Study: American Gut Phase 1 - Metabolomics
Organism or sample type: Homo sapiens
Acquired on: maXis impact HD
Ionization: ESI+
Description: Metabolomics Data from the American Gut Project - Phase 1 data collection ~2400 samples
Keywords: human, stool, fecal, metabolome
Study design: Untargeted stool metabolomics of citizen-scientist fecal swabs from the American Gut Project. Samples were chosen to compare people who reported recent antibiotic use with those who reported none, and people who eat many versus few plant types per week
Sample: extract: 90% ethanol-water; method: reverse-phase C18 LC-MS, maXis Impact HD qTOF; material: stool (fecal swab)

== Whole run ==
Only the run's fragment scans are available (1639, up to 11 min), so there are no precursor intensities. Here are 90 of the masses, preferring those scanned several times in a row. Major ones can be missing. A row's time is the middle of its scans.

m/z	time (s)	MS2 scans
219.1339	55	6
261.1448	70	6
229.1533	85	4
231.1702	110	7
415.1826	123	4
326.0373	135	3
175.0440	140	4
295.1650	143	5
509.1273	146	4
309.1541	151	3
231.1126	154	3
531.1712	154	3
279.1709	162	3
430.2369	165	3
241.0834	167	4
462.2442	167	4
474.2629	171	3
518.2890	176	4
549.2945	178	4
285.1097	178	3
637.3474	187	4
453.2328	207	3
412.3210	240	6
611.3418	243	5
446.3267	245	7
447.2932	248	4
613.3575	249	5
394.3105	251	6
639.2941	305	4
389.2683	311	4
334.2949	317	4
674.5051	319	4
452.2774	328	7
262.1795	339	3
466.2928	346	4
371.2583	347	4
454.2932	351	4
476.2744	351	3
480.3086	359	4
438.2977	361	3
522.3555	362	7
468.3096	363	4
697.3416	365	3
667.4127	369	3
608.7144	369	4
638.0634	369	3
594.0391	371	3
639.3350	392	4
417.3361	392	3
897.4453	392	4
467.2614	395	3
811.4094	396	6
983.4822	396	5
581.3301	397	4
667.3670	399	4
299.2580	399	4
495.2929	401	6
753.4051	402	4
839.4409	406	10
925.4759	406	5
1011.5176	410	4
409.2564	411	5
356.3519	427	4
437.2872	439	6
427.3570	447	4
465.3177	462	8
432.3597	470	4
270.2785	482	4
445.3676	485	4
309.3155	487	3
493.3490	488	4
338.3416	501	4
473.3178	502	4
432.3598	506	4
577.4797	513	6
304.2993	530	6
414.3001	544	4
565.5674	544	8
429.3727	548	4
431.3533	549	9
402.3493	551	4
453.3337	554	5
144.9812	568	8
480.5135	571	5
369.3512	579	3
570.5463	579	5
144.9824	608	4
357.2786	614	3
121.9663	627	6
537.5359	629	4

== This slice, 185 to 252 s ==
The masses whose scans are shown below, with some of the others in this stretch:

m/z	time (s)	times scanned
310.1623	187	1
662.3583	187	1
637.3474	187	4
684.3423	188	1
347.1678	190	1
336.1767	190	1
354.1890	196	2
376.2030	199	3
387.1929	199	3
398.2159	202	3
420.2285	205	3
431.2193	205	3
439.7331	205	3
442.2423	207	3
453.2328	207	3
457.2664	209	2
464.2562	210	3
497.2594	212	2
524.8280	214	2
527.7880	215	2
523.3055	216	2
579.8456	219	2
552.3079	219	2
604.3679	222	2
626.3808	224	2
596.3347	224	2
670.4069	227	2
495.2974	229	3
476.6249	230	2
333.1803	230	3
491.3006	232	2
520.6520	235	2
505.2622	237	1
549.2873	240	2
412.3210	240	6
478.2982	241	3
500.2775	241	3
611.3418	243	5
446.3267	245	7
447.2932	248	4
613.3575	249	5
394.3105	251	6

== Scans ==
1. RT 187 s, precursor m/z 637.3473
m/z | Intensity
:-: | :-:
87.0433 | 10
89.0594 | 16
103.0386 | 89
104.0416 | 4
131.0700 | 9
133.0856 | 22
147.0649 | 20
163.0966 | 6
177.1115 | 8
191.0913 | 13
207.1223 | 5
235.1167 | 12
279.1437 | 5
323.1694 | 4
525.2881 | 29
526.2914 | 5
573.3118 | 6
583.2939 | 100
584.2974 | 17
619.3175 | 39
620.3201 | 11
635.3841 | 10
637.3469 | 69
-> By mass alone: 133.0856 C6H13O3+, 131.0700 C6H11O3+, 103.0386 C4H7O3+, 89.0594 C4H9O2+, 87.0433 C4H7O2+. Commonly read as 133.0856 (polyethylene glycol unit), 89.0594 (polyethylene glycol unit), though other structures fit.

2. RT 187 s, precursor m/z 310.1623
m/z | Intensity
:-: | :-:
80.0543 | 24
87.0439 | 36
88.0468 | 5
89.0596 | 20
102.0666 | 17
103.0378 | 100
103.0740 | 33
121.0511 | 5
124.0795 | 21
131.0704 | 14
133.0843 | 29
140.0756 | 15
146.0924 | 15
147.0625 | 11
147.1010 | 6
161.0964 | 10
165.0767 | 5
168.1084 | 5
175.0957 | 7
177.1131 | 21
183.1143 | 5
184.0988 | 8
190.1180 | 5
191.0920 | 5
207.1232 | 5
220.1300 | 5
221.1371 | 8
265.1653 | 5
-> By mass alone: 147.1010 C7H15O3+, 131.0704 C6H11O3+, 89.0596 C4H9O2+, 87.0439 C4H7O2+. Commonly read as 89.0596 (polyethylene glycol unit), though other structures fit.

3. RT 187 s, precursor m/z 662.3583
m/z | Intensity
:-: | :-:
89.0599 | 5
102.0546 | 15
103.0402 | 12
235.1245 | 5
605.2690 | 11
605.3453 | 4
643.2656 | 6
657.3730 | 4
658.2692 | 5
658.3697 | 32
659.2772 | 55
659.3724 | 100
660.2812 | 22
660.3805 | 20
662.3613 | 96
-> By mass alone: 102.0546 C4H8NO2+, 89.0599 C4H9O2+.

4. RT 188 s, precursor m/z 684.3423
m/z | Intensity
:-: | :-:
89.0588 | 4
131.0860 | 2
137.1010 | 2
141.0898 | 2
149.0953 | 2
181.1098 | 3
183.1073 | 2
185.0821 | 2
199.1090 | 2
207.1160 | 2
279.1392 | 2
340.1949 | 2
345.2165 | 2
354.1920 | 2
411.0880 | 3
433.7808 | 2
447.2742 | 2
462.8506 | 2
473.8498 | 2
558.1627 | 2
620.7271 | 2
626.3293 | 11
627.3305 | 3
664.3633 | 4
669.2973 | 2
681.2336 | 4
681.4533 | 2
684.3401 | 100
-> By mass alone: 149.0953 C10H13O+, 89.0588 C4H9O2+. Commonly read as 89.0588 (polyethylene glycol unit), though other structures fit.

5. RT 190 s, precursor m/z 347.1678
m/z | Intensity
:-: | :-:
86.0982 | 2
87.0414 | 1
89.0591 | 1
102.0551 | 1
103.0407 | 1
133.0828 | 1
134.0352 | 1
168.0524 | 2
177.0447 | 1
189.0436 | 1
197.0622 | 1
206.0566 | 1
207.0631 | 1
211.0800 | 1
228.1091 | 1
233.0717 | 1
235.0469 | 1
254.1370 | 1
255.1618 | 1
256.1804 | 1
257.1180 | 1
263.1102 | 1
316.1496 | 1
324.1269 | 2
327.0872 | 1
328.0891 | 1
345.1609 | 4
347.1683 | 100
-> By mass alone: 102.0551 C4H8NO2+, 89.0591 C4H9O2+. Commonly read as 89.0591 (polyethylene glycol unit), though other structures fit.

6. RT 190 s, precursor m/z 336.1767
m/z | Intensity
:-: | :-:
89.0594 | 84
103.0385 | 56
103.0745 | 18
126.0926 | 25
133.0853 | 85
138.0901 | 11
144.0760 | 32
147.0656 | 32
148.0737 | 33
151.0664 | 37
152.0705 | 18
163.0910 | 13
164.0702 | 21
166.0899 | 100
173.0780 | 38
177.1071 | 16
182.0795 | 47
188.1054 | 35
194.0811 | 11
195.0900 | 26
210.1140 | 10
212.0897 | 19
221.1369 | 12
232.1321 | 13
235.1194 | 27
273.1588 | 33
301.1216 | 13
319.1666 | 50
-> By mass alone: 144.0760 C5H10N3O2+, 133.0853 C6H13O3+, 103.0385 C4H7O3+, 89.0594 C4H9O2+. Commonly read as 133.0853 (polyethylene glycol unit), 89.0594 (polyethylene glycol unit), though other structures fit.

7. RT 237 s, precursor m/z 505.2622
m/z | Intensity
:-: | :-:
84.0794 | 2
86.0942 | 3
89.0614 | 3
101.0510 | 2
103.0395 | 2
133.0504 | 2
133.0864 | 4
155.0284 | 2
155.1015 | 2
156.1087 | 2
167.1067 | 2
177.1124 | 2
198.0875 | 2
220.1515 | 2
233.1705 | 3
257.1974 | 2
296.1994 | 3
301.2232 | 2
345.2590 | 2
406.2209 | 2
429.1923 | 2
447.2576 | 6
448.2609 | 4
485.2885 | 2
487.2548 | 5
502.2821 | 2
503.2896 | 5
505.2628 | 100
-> By mass alone: 167.1067 C10H15O2+, 133.0504 C6H5N4+.

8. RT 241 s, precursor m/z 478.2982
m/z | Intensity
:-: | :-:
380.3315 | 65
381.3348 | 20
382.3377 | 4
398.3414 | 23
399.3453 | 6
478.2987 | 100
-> Precursor loses SO3 to 398.3414. Best ion formula, uncertain: C27H44NO4S+.

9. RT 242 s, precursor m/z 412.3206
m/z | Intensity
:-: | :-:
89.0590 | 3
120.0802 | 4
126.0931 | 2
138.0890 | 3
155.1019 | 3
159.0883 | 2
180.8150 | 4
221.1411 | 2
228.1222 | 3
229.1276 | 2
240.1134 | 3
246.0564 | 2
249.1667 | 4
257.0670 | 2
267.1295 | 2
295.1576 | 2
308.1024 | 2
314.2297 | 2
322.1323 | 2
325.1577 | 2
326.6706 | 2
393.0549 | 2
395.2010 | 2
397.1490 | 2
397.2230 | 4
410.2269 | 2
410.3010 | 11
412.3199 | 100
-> Best ion formula, uncertain: C27H42NO2+.

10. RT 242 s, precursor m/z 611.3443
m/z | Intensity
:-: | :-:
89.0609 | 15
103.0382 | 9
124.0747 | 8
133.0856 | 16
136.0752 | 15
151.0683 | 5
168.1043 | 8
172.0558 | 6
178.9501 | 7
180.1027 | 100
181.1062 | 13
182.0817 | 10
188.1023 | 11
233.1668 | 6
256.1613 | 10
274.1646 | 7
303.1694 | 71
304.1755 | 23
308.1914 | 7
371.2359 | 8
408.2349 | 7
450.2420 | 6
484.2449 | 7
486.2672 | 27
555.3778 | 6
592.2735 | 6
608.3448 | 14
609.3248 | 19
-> Best ion formula, uncertain: C33H47N4O7+. A better scan would help confirm this.

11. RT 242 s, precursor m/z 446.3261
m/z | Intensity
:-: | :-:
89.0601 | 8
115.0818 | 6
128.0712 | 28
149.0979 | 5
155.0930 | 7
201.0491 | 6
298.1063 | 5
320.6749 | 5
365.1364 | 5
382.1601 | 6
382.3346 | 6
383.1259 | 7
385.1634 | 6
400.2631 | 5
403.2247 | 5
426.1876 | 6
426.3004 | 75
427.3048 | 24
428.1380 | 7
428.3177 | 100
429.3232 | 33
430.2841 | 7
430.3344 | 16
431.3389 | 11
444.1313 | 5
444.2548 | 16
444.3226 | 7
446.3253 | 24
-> Ion formula C27H44NO4+; adduct and structure open. A better scan would help confirm this.

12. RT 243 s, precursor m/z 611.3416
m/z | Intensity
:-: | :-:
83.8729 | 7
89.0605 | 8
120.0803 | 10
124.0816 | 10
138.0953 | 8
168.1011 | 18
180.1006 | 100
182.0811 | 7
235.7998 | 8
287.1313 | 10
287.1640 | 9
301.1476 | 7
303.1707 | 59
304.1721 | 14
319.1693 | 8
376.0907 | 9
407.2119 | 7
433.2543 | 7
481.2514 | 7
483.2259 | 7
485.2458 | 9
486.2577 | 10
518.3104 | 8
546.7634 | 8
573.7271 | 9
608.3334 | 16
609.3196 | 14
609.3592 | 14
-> Best ion formula, uncertain: C33H47N4O7+. A better scan would help confirm this. Estimated probability 0.63.

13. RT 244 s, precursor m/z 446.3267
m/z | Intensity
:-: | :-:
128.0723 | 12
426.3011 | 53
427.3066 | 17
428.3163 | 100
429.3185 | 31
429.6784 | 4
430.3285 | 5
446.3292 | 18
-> Ion formula C27H44NO4+; adduct and structure open. A better scan would help confirm this.

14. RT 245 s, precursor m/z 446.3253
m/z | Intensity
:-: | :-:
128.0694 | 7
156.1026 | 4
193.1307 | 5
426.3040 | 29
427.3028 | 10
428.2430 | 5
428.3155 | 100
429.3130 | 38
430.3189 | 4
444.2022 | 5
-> Ion formula C27H44NO4+; adduct and structure open. A better scan would help confirm this. Estimated probability 0.96.

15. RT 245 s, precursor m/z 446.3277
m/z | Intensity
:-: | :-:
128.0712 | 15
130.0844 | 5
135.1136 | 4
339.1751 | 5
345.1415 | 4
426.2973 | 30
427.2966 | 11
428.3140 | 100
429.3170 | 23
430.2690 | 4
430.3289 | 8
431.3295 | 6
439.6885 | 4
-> Ion formula C27H44NO4+; adduct and structure open. A better scan would help confirm this. Estimated probability 0.96.

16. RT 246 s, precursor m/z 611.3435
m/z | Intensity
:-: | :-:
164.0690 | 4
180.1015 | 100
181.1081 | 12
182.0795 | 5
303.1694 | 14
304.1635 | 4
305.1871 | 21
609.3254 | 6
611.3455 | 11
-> Likely formula C33H46N4O7 ([M+H]+, ion C33H47N4O7+). Estimated probability 0.79.

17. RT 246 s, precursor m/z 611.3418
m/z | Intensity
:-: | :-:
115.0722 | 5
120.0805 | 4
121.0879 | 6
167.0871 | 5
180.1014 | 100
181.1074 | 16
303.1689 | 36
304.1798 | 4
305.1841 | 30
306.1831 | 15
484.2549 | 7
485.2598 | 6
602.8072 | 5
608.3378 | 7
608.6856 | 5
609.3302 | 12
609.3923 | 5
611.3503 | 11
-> Best ion formula, uncertain: C33H47N4O7+. A better scan would help confirm this. Estimated probability 0.67.

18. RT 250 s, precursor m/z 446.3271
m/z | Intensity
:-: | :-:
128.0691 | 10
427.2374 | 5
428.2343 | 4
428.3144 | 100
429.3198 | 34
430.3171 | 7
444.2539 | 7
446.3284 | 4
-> Precursor loses H2O to 428.3144. Ion formula C27H44NO4+; adduct and structure open. A better scan would help confirm this. Estimated probability 0.91.

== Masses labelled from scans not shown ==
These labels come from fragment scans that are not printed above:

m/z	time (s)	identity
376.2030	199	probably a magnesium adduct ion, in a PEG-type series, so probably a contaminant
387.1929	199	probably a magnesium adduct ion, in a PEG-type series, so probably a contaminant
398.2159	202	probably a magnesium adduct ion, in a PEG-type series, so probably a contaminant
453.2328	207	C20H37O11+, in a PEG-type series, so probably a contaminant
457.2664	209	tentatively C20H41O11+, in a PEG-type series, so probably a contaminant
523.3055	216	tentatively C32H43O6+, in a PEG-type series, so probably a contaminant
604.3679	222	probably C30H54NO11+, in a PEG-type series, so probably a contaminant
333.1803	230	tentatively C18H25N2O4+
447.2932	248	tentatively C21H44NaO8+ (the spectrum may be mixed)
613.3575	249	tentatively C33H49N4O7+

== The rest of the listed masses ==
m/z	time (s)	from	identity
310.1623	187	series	likely a PEG-type polymer or detergent, one of a series 44.026 Da apart in neutral mass
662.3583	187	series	likely a PEG-type polymer or detergent, one of a series 44.026 Da apart in neutral mass
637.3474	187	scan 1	unknown
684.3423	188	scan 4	unknown
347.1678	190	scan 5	unknown
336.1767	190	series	likely a PEG-type polymer or detergent, one of a series 44.026 Da apart in neutral mass
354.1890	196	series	likely a PEG-type polymer or detergent, one of a series 44.026 Da apart in neutral mass
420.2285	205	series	likely a PEG-type polymer or detergent, one of a series 44.026 Da apart in neutral mass
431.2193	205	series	likely a PEG-type polymer or detergent, one of a series 44.026 Da apart in neutral mass
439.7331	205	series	likely a PEG-type polymer or detergent, one of a series 44.026 Da apart in neutral mass
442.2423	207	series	likely a PEG-type polymer or detergent, one of a series 44.026 Da apart in neutral mass
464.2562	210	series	likely a PEG-type polymer or detergent, one of a series 44.026 Da apart in neutral mass
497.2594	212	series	likely a PEG-type polymer or detergent, one of a series 44.026 Da apart in neutral mass
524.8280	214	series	likely a PEG-type polymer or detergent, one of a series 44.026 Da apart in neutral mass
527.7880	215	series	likely a PEG-type polymer or detergent, one of a series 44.026 Da apart in neutral mass
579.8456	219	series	likely a PEG-type polymer or detergent, one of a series 44.026 Da apart in neutral mass
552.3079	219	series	likely a PEG-type polymer or detergent, one of a series 44.026 Da apart in neutral mass
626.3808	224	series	likely a PEG-type polymer or detergent, one of a series 44.026 Da apart in neutral mass
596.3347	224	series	likely a PEG-type polymer or detergent, one of a series 44.026 Da apart in neutral mass
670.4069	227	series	likely a PEG-type polymer or detergent, one of a series 44.026 Da apart in neutral mass
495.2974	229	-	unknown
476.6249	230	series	likely a PEG-type polymer or detergent, one of a series 44.026 Da apart in neutral mass
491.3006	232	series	likely a PEG-type polymer or detergent, one of a series 44.026 Da apart in neutral mass
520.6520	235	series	likely a PEG-type polymer or detergent, one of a series 44.026 Da apart in neutral mass
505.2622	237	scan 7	unknown
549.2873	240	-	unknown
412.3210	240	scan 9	tentatively C27H42NO2+
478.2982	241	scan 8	tentatively C27H44NO4S+
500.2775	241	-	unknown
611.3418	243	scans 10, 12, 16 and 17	probably C33H46N4O7 [M+H]+
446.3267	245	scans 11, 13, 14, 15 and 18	probably C27H44NO4+
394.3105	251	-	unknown